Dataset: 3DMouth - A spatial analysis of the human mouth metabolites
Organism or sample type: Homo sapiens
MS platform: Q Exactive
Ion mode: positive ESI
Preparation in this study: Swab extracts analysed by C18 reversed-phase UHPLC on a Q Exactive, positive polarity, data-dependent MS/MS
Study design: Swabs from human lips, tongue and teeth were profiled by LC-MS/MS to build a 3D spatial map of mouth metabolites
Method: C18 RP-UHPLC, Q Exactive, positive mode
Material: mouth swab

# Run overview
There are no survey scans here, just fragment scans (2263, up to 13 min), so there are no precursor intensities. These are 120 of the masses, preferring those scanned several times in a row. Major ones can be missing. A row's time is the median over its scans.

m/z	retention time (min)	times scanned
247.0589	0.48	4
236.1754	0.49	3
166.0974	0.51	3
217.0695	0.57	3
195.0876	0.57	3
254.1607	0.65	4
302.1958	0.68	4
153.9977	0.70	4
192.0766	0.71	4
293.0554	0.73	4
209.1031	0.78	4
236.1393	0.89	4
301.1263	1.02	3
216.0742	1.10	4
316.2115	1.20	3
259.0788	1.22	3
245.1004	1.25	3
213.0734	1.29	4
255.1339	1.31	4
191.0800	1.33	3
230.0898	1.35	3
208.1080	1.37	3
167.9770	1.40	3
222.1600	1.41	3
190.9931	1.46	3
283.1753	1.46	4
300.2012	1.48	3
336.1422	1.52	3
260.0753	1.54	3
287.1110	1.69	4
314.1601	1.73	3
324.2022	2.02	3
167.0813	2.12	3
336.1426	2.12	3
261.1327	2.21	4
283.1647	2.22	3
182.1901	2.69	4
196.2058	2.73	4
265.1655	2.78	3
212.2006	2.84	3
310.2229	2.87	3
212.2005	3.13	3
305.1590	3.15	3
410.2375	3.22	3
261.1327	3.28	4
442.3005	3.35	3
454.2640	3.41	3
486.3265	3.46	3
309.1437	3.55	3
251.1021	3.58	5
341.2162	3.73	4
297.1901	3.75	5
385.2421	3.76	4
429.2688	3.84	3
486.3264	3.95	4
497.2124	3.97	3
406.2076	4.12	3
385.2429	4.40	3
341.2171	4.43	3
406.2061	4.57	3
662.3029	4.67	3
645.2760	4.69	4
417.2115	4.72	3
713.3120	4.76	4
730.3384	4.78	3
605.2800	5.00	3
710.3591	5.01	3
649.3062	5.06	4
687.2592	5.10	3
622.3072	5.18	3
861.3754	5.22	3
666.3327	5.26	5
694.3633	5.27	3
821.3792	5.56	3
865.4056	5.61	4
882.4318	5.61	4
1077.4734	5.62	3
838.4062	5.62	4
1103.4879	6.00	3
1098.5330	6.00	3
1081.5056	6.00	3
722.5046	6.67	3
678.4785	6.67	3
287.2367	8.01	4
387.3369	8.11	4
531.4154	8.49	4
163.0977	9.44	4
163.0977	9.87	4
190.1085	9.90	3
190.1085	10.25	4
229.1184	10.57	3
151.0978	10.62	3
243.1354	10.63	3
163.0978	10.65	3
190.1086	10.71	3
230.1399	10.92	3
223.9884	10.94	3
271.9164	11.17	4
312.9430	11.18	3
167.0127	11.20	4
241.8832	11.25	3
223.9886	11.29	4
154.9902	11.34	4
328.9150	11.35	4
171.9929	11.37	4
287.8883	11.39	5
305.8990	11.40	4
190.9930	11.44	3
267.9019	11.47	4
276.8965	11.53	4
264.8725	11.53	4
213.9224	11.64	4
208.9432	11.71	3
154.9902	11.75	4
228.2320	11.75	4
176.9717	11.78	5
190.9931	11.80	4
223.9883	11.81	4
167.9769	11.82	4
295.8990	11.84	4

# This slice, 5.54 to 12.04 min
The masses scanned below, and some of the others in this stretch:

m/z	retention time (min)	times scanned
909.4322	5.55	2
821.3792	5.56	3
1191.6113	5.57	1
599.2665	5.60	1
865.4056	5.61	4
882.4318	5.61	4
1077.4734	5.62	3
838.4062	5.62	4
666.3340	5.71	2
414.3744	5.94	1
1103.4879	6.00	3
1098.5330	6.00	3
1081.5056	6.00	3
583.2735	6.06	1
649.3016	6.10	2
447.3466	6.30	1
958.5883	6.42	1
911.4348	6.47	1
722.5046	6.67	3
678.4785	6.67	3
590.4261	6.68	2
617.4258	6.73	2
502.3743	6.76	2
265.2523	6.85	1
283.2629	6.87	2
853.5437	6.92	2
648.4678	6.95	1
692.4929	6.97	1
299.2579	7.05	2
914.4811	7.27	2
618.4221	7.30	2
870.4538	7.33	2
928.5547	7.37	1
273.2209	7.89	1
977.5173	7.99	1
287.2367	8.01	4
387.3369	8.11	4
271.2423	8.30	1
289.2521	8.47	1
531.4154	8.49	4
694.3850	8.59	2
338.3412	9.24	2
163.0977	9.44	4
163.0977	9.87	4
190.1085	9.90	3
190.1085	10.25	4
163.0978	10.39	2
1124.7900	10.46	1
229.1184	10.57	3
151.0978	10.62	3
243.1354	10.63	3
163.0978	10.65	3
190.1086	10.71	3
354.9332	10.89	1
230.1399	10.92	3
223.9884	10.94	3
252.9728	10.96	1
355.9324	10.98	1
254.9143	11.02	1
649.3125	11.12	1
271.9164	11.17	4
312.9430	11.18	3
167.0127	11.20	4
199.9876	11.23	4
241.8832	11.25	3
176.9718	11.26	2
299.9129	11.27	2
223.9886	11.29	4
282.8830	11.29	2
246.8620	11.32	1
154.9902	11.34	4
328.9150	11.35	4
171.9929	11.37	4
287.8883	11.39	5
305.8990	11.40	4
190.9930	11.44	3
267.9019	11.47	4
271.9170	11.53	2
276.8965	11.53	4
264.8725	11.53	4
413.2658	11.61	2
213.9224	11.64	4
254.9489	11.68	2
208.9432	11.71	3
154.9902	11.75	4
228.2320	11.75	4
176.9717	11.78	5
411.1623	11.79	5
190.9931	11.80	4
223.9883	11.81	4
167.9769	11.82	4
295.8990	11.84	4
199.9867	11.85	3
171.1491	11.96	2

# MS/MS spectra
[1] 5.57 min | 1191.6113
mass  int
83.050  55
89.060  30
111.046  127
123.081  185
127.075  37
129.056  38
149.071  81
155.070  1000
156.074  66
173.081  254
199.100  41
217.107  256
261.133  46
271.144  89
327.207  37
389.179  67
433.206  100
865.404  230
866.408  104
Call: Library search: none. No confident formula. Small ions: 111.046 C6H7O2+, 83.050 C5H7O+.

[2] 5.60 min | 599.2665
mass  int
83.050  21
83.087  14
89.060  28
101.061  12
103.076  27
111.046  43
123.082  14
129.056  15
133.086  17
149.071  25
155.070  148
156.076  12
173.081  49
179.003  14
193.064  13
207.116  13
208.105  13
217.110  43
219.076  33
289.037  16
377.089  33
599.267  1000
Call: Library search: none. No confident formula. Small ions: 123.082 C8H11O+, 111.046 C6H7O2+, 101.061 C5H9O2+, 89.060 C4H9O2+, 83.087 C6H11+.

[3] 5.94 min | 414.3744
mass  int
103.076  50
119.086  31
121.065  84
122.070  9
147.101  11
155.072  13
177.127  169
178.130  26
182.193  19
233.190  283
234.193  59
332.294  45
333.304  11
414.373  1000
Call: Ion C28H48NO+, likely [M+H]+ of C28H47NO; structure open.
Possible structures for C28H47NO [M+H]+ (probability): 20% CC(C)(C)c1cc(CCN(C2CCCCC2)C2CCCCC2)cc(C(C)(C)C)c1O (in silico) | 80% something else
Peaks: 119.086 = C9H11+ | 121.065 = C8H9O+ | 177.127 = C12H17O+ | 233.190 = C16H25O+ loss of C12H23N | 332.294 = C22H38NO+ loss of C6H10 | 414.373 = precursor

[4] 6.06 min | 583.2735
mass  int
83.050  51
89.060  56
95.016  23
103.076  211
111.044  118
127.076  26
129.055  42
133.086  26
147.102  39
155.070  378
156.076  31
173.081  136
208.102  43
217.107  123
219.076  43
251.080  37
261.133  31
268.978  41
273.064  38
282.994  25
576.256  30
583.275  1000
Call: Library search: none. No confident formula. Small ions: 89.060 C4H9O2+.

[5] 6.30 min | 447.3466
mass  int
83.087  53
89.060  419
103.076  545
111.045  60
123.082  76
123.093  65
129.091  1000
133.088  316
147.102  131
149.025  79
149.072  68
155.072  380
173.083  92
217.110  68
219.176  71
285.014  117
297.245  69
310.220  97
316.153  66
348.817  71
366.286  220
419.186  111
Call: Composition C28H47O4+; not identified further.
Peaks: 83.087 = C6H11+ | 103.076 = C5H11O2+ | 111.045 = C6H7O2+ | 123.082 = C8H11O+ | 129.091 = C7H13O2+ | 147.102 = C7H15O3+ | 219.176 = C15H23O+ | 297.245 = C18H33O3+ loss of C10H14O

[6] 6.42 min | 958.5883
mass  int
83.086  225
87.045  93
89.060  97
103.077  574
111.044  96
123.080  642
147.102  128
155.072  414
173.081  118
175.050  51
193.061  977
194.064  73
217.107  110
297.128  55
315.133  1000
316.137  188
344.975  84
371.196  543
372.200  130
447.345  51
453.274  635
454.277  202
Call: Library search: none. No confident formula. Small ions: 103.077 C5H11O2+, 89.060 C4H9O2+, 87.045 C4H7O2+, 83.086 C6H11+.

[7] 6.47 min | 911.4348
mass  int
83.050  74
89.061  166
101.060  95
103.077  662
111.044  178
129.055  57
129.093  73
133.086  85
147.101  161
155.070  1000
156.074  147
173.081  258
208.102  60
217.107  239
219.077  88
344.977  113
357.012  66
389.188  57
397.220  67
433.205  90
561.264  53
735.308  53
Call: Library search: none. No confident formula. Small ions: 103.077 C5H11O2+, 89.061 C4H9O2+.

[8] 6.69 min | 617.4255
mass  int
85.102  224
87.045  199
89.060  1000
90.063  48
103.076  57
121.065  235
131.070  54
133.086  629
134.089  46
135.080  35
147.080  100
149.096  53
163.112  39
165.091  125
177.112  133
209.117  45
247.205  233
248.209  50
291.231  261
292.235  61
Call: [M+H]+ of C33H60O10: Nonoxynol-9, CCCCCCCCCc1ccc(OCCOCCOCCOCCOCCOCCOCCOCCOCCO)cc1, or an isomer much like it.
Possible structures for C33H60O10 [M+H]+ (probability): 38% Nonoxynol-9, CCCCCCCCCc1ccc(OCCOCCOCCOCCOCCOCCOCCOCCOCCO)cc1 | 13% CCC(C)CC(C)(CC)c1ccc(OCCOCCOCCOCCOCCOCCOCCOCCOCCO)cc1 | 9% CCC(C)CCC(CC)c1ccc(OCCOCCOCCOCCOCCOCCOCCOCCOCCO)cc1 | 6% CCCCCCC(C)(C)c1ccc(OCCOCCOCCOCCOCCOCCOCCOCCOCCO)cc1 | 34% something else
Peaks: 85.102 = C6H13+ | 87.045 = C4H7O2+ | 89.060 = C4H9O2+ | 103.076 = C5H11O2+ | 121.065 = C8H9O+ | 131.070 = C6H11O3+ | 147.080 = C10H11O+ | 149.096 = C10H13O+ | 165.091 = C10H13O2+ | 177.112 = C8H17O4+ | 209.117 = C12H17O3+ | 247.205 = C17H27O+ | 291.231 = C19H31O2+

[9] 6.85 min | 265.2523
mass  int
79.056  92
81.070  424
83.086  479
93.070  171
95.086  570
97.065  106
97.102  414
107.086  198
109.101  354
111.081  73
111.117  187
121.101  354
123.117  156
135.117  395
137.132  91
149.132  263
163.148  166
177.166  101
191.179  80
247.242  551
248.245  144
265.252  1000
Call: Composition C18H33O+; not identified further.
Peaks: 79.056 = C6H7+ loss of C12H26O | 81.070 = C6H9+ loss of C12H24O | 83.086 = C6H11+ loss of C12H22O | 93.070 = C7H9+ loss of C11H24O | 95.086 = C7H11+ loss of C11H22O | 97.065 = C6H9O+ loss of C12H24 | 97.102 = C7H13+ loss of C11H20O | 107.086 = C8H11+ loss of C10H22O | 109.101 = C8H13+ loss of C10H20O | 111.081 = C7H11O+ loss of C11H22 | 111.117 = C8H15+ loss of C10H18O | 121.101 = C9H13+ loss of C9H20O | 123.117 = C9H15+ loss of C9H18O | 135.117 = C10H15+ loss of C8H18O | 137.132 = C10H17+ loss of C8H16O | 149.132 = C11H17+ loss of C7H16O | 163.148 = C12H19+ loss of C6H14O | 191.179 = C14H23+ loss of C4H10O | 247.242 = C18H31+ loss of H2O | 265.252 = precursor

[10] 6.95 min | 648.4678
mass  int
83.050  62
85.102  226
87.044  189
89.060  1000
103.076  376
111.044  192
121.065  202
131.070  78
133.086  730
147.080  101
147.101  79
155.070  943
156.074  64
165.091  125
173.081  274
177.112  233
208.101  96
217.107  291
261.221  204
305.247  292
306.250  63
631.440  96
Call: Ion C34H66NO10+, likely [M+NH4]+ of C34H62O10; structure open.
Peaks: 83.050 = C5H7O+ | 85.102 = C6H13+ | 87.044 = C4H7O2+ | 103.076 = C5H11O2+ | 111.044 = C6H7O2+ | 121.065 = C8H9O+ | 131.070 = C6H11O3+ | 147.080 = C10H11O+ | 147.101 = C7H15O3+ | 165.091 = C10H13O2+ | 173.081 = C8H13O4+ | 217.107 = C10H17O5+ | 261.221 = C18H29O+ | 305.247 = C20H33O2+ | 631.440 = C34H63O10+ loss of NH3

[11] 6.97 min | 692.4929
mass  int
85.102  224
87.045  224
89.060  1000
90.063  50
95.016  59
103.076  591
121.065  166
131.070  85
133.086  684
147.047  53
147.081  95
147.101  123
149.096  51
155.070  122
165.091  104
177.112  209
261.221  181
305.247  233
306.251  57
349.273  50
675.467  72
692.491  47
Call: Ion C36H70NO11+, likely [M+NH4]+ of C36H66O11; structure open.
Peaks: 85.102 = C6H13+ | 87.045 = C4H7O2+ | 89.060 = C4H9O2+ | 103.076 = C5H11O2+ | 121.065 = C8H9O+ | 131.070 = C6H11O3+ | 147.081 = C10H11O+ | 147.101 = C7H15O3+ | 149.096 = C10H13O+ | 165.091 = C10H13O2+ | 177.112 = C8H17O4+ | 261.221 = C18H29O+ | 305.247 = C20H33O2+ | 349.273 = C22H37O3+ | 675.467 = C36H67O11+ loss of NH3 | 692.491 = precursor

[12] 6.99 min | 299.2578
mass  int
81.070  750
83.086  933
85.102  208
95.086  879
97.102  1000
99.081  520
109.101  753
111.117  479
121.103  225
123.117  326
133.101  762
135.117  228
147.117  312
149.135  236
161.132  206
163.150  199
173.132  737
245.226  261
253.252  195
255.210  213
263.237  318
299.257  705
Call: Composition C18H35O3+; not identified further.
Peaks: 81.070 = C6H9+ | 83.086 = C6H11+ | 85.102 = C6H13+ | 95.086 = C7H11+ | 97.102 = C7H13+ | 99.081 = C6H11O+ | 109.101 = C8H13+ loss of C10H22O3 | 111.117 = C8H15+ loss of C10H20O3 | 123.117 = C9H15+ loss of C9H20O3 | 135.117 = C10H15+ | 147.117 = C11H15+ | 161.132 = C12H17+ | 245.226 = C18H29+ loss of 3 H2O | 253.252 = C17H33O+ loss of CH2O2 | 263.237 = C18H31O+ loss of 2 H2O | 299.257 = precursor

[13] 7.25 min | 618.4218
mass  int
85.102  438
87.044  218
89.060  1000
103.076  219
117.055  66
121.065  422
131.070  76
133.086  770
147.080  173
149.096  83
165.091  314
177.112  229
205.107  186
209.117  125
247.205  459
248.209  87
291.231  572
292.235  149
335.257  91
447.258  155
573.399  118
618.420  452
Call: Ion C32H60NO10+, likely [M+NH4]+ of C32H56O10; structure open.
Peaks: 85.102 = C6H13+ | 87.044 = C4H7O2+ | 89.060 = C4H9O2+ | 103.076 = C5H11O2+ | 117.055 = C5H9O3+ | 121.065 = C8H9O+ | 131.070 = C6H11O3+ | 147.080 = C10H11O+ | 149.096 = C10H13O+ | 165.091 = C10H13O2+ | 177.112 = C8H17O4+ | 205.107 = C9H17O5+ | 209.117 = C12H17O3+ | 247.205 = C17H27O+ | 291.231 = C19H31O2+ | 335.257 = C21H35O3+ | 447.258 = C22H39O9+ loss of C10H21NO | 573.399 = C31H57O9+ loss of CH3NO | 618.420 = precursor

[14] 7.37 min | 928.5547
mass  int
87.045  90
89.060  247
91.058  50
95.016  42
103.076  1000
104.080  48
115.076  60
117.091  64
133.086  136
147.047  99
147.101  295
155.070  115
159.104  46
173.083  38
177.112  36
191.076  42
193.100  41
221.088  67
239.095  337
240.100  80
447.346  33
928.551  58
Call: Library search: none. No confident formula. Small ions: 89.060 C4H9O2+, 87.045 C4H7O2+.

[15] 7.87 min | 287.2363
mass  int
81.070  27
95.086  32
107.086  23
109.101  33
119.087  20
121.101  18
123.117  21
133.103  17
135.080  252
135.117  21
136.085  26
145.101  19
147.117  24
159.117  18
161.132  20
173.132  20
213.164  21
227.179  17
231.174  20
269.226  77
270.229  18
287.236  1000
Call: Composition C20H31O+; not identified further.
Peaks: 81.070 = C6H9+ | 95.086 = C7H11+ loss of C13H20O | 107.086 = C8H11+ loss of C12H20O | 109.101 = C8H13+ loss of C12H18O | 119.087 = C9H11+ loss of C11H20O | 121.101 = C9H13+ loss of C11H18O | 123.117 = C9H15+ loss of C11H16O | 135.080 = C9H11O+ loss of C11H20 | 135.117 = C10H15+ loss of C10H16O | 145.101 = C11H13+ loss of C9H18O | 147.117 = C11H15+ loss of C9H16O | 159.117 = C12H15+ loss of C8H16O | 161.132 = C12H17+ loss of C8H14O | 173.132 = C13H17+ loss of C7H14O | 213.164 = C16H21+ loss of C4H10O | 227.179 = C17H23+ loss of C3H8O | 231.174 = C16H23O+ loss of C4H8 | 269.226 = C20H29+ loss of H2O | 287.236 = precursor

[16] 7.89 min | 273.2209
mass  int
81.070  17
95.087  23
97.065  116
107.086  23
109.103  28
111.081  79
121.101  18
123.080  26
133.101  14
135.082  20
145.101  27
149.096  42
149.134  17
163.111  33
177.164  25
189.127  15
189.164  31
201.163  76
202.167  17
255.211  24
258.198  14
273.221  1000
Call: Ion C19H29O+, likely [M+H]+ of C19H28O; structure open.
Peaks: 81.070 = C6H9+ loss of C13H20O | 95.087 = C7H11+ loss of C12H18O | 97.065 = C6H9O+ loss of C13H20 | 107.086 = C8H11+ loss of C11H18O | 109.103 = C8H13+ loss of C11H16O | 111.081 = C7H11O+ loss of C12H18 | 121.101 = C9H13+ loss of C10H16O | 123.080 = C8H11O+ loss of C11H18 | 145.101 = C11H13+ loss of C8H16O | 149.096 = C10H13O+ loss of C9H16 | 163.111 = C11H15O+ loss of C8H14 | 177.164 = C13H21+ loss of C6H8O | 189.127 = C13H17O+ loss of C6H12 | 189.164 = C14H21+ loss of C5H8O | 201.163 = C15H21+ loss of C4H8O | 255.211 = C19H27+ loss of H2O | 273.221 = precursor

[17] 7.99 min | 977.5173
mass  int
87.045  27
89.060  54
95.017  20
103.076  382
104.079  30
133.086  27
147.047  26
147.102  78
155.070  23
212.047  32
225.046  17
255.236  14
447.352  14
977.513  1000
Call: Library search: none. No confident formula. Small ions: 89.060 C4H9O2+, 87.045 C4H7O2+.

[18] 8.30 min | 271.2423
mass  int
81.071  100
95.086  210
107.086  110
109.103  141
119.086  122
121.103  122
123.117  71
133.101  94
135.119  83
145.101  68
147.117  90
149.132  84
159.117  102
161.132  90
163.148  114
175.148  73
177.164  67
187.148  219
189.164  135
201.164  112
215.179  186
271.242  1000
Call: Composition C20H31+; not identified further.
Peaks: 81.071 = C6H9+ loss of C14H22 | 95.086 = C7H11+ loss of C13H20 | 107.086 = C8H11+ loss of C12H20 | 109.103 = C8H13+ loss of C12H18 | 119.086 = C9H11+ loss of C11H20 | 123.117 = C9H15+ loss of C11H16 | 145.101 = C11H13+ loss of C9H18 | 147.117 = C11H15+ loss of C9H16 | 149.132 = C11H17+ loss of C9H14 | 159.117 = C12H15+ loss of C8H16 | 161.132 = C12H17+ loss of C8H14 | 163.148 = C12H19+ loss of C8H12 | 175.148 = C13H19+ loss of C7H12 | 177.164 = C13H21+ loss of C7H10 | 187.148 = C14H19+ loss of C6H12 | 189.164 = C14H21+ loss of C6H10 | 201.164 = C15H21+ loss of C5H10 | 215.179 = C16H23+ loss of C4H8 | 271.242 = precursor

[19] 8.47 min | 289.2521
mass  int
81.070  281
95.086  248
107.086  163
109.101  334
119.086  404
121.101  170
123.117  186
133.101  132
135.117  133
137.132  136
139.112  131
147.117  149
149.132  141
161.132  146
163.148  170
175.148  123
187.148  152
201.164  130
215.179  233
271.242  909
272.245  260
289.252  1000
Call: Composition C20H33O+; not identified further.
Peaks: 81.070 = C6H9+ | 95.086 = C7H11+ loss of C13H22O | 107.086 = C8H11+ loss of C12H22O | 109.101 = C8H13+ loss of C12H20O | 119.086 = C9H11+ loss of C11H22O | 121.101 = C9H13+ loss of C11H20O | 123.117 = C9H15+ loss of C11H18O | 135.117 = C10H15+ loss of C10H18O | 137.132 = C10H17+ loss of C10H16O | 139.112 = C9H15O+ loss of C11H18 | 147.117 = C11H15+ loss of C9H18O | 149.132 = C11H17+ loss of C9H16O | 161.132 = C12H17+ loss of C8H16O | 163.148 = C12H19+ loss of C8H14O | 175.148 = C13H19+ loss of C7H14O | 187.148 = C14H19+ loss of C6H14O | 201.164 = C15H21+ loss of C5H12O | 215.179 = C16H23+ loss of C4H10O | 271.242 = C20H31+ loss of H2O | 289.252 = precursor

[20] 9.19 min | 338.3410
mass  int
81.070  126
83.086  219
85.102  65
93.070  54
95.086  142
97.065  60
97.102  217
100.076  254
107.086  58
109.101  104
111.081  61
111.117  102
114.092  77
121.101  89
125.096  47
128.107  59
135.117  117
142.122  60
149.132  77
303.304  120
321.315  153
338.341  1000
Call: Ion C22H44NO+, likely [M+H]+ of C22H43NO; structure open.
Peaks: 81.070 = C6H9+ | 83.086 = C6H11+ | 85.102 = C6H13+ | 93.070 = C7H9+ | 95.086 = C7H11+ | 97.065 = C6H9O+ | 97.102 = C7H13+ | 100.076 = C5H10NO+ | 107.086 = C8H11+ | 109.101 = C8H13+ | 111.081 = C7H11O+ | 111.117 = C8H15+ | 114.092 = C6H12NO+ | 121.101 = C9H13+ | 125.096 = C8H13O+ | 128.107 = C7H14NO+ | 135.117 = C10H15+ | 142.122 = C8H16NO+ loss of C14H28 | 149.132 = C11H17+ | 303.304 = C22H39+ loss of H2O + NH3 | 321.315 = C22H41O+ loss of NH3 | 338.341 = precursor

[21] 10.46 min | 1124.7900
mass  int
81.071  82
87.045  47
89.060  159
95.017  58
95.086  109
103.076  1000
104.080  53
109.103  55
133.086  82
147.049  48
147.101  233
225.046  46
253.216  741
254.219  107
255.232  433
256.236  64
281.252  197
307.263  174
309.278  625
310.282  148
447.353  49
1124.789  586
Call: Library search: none. No confident formula. Small ions: 109.103 C8H13+, 95.086 C7H11+, 89.060 C4H9O2+, 81.071 C6H9+.

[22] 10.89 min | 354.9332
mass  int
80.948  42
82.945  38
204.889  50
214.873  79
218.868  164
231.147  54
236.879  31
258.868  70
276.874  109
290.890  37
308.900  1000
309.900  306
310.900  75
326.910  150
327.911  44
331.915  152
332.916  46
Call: Reads as inorganic or metal-containing ion.

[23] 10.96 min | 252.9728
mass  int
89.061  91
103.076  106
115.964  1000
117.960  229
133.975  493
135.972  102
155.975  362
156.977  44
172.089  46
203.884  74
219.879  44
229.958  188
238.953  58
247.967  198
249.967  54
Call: Reads as inorganic or metal-containing ion.

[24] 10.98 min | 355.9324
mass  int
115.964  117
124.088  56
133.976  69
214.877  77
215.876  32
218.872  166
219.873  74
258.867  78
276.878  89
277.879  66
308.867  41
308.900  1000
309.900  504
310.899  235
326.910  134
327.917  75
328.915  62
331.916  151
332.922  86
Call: Reads as inorganic or metal-containing ion.

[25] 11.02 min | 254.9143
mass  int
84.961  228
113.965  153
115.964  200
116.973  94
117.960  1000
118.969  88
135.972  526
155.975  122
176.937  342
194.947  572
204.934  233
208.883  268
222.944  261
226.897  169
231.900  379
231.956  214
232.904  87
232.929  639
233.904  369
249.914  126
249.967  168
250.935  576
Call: Reads as inorganic or metal-containing ion.

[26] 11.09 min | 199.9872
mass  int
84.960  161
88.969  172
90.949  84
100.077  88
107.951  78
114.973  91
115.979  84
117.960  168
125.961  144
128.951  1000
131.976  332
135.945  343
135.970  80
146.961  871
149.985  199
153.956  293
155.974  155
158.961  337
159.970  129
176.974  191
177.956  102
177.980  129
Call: Reads as inorganic or metal-containing ion.

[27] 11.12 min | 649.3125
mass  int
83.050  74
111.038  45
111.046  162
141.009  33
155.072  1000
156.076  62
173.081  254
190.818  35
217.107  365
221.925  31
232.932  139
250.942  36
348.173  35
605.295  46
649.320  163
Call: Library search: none. No confident formula. Small ions: 111.046 C6H7O2+, 83.050 C5H7O+.

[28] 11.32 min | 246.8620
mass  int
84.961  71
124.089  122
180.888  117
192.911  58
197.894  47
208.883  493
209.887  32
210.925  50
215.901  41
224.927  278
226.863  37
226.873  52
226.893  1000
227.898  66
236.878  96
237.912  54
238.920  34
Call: Reads as inorganic or metal-containing ion.

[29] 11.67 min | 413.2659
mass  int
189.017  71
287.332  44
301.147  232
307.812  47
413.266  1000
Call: Best ion formula, uncertain: C24H38NaO4+.

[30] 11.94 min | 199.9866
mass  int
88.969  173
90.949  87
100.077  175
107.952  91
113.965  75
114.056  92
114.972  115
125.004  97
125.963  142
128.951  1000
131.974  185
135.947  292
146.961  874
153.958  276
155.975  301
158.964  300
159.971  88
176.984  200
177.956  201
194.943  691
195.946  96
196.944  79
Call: Reads as inorganic or metal-containing ion.

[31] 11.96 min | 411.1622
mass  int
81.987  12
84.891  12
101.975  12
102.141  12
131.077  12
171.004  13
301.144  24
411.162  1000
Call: Best ion formula, uncertain: C18H28NaO9+. This ion alone may not settle the call.

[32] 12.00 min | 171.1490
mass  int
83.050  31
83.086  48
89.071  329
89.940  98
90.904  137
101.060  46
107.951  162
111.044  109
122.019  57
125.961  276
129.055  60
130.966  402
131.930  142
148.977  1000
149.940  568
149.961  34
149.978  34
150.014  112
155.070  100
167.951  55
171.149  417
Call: Best ion formula, uncertain: C9H19N2O+. This scan alone may not settle the call. Some main peaks are unassigned, so the spectrum may be mixed.

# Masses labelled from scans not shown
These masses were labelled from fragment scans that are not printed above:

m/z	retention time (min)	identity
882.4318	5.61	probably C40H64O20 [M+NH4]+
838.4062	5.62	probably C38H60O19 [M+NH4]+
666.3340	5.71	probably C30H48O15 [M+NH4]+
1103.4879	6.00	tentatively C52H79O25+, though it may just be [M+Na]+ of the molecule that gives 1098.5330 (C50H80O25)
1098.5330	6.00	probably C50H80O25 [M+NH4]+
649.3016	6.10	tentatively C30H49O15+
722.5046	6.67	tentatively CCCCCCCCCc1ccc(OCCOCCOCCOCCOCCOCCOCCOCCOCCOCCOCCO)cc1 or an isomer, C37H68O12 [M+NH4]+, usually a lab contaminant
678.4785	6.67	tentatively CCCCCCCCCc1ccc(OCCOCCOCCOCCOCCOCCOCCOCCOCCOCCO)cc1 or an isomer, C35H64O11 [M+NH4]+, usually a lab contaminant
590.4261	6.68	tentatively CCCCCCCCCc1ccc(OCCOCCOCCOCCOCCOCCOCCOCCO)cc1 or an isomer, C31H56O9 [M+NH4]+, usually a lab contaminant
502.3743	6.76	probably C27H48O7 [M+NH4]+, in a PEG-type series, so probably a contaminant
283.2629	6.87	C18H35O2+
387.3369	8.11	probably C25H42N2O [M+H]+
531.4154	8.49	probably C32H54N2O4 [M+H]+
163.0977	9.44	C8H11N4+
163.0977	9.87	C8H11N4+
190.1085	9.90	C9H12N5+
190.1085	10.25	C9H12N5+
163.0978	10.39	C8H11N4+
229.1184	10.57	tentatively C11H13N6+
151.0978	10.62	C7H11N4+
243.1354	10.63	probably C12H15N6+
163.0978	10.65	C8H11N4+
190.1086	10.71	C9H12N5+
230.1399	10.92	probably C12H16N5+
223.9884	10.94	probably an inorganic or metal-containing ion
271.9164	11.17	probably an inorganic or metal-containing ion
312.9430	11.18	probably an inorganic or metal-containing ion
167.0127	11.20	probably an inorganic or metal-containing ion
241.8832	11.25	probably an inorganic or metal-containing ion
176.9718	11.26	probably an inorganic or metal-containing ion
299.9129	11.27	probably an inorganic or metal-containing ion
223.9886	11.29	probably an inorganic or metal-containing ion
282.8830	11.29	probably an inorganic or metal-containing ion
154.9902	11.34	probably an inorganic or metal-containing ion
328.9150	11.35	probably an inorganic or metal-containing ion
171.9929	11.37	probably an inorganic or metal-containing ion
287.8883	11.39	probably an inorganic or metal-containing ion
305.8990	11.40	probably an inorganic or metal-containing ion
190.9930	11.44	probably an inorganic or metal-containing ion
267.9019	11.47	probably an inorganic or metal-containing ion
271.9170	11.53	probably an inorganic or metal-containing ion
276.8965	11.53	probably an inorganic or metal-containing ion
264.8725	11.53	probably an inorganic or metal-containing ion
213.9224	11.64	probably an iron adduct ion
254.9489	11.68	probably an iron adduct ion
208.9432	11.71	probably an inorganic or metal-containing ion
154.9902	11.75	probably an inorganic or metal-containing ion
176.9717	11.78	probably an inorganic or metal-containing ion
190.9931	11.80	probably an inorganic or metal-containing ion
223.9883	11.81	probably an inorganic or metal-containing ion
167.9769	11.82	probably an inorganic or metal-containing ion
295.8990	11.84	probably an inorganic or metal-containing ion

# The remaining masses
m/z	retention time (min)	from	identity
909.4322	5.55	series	likely a PEG-type polymer or detergent, one of a series 44.026 Da apart in neutral mass
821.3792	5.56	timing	probably [M+H]+ of the molecule that gives 838.4062 (C38H60O19)
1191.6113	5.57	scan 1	unknown
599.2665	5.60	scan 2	unknown
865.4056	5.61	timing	probably [M+H]+ of the molecule that gives 882.4318 (C40H64O20)
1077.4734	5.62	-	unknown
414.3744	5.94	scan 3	probably C28H47NO [M+H]+
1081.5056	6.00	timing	probably [M+H]+ of the molecule that gives 1098.5330 (C50H80O25)
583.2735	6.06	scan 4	unknown
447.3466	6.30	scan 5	C28H47O4+
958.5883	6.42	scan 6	unknown
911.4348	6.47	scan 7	unknown
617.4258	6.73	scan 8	Nonoxynol-9 or an isomer, C33H60O10 [M+H]+, usually a lab contaminant
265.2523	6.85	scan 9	C18H33O+
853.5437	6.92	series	likely a PEG-type polymer or detergent, one of a series 44.026 Da apart in neutral mass
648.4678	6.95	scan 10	probably C34H62O10 [M+NH4]+
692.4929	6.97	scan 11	probably C36H66O11 [M+NH4]+
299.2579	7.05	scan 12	C18H35O3+
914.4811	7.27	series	likely a PEG-type polymer or detergent, one of a series 44.026 Da apart in neutral mass
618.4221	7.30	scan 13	probably C32H56O10 [M+NH4]+, in a PEG-type series, so probably a contaminant
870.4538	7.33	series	likely a PEG-type polymer or detergent, one of a series 44.026 Da apart in neutral mass
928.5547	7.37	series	likely a PEG-type polymer or detergent, one of a series 44.026 Da apart in neutral mass
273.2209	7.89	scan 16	probably C19H28O [M+H]+
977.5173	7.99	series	likely a PEG-type polymer or detergent, one of a series 44.026 Da apart in neutral mass
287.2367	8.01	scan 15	C20H31O+
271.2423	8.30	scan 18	C20H31+
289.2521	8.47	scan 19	C20H33O+
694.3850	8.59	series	likely a PEG-type polymer or detergent, one of a series 44.026 Da apart in neutral mass
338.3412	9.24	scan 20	probably C22H43NO [M+H]+
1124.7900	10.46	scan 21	unknown
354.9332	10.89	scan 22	probably an inorganic or metal-containing ion
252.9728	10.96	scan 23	probably an inorganic or metal-containing ion
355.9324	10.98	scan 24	probably an inorganic or metal-containing ion
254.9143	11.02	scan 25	probably an inorganic or metal-containing ion
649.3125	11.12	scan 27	unknown
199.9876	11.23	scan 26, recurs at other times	probably an inorganic or metal-containing ion (perhaps background, or a peak's tail)
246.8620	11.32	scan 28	probably an inorganic or metal-containing ion
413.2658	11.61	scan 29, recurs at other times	tentatively C24H38NaO4+ (perhaps background, or a peak's tail)
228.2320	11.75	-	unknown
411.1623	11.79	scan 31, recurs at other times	tentatively C18H28NaO9+ (perhaps background, or a peak's tail)
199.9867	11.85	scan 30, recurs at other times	probably an inorganic or metal-containing ion (perhaps background, or a peak's tail)
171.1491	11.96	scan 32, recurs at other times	tentatively C9H19N2O+ (the spectrum may be mixed) (perhaps background, or a peak's tail)

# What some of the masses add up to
- At 5.61 min, 2 masses probably come from one molecule, C40H64O20: 882.4318 [M+NH4]+ and 865.4056 [M+H]+.
- At 5.62 min, 2 masses probably come from one molecule, C38H60O19: 838.4062 [M+NH4]+ and 821.3792 [M+H]+.
- At 6.00 min, 2 masses probably come from one molecule, C50H80O25: 1098.5330 [M+NH4]+ and 1081.5056 [M+H]+.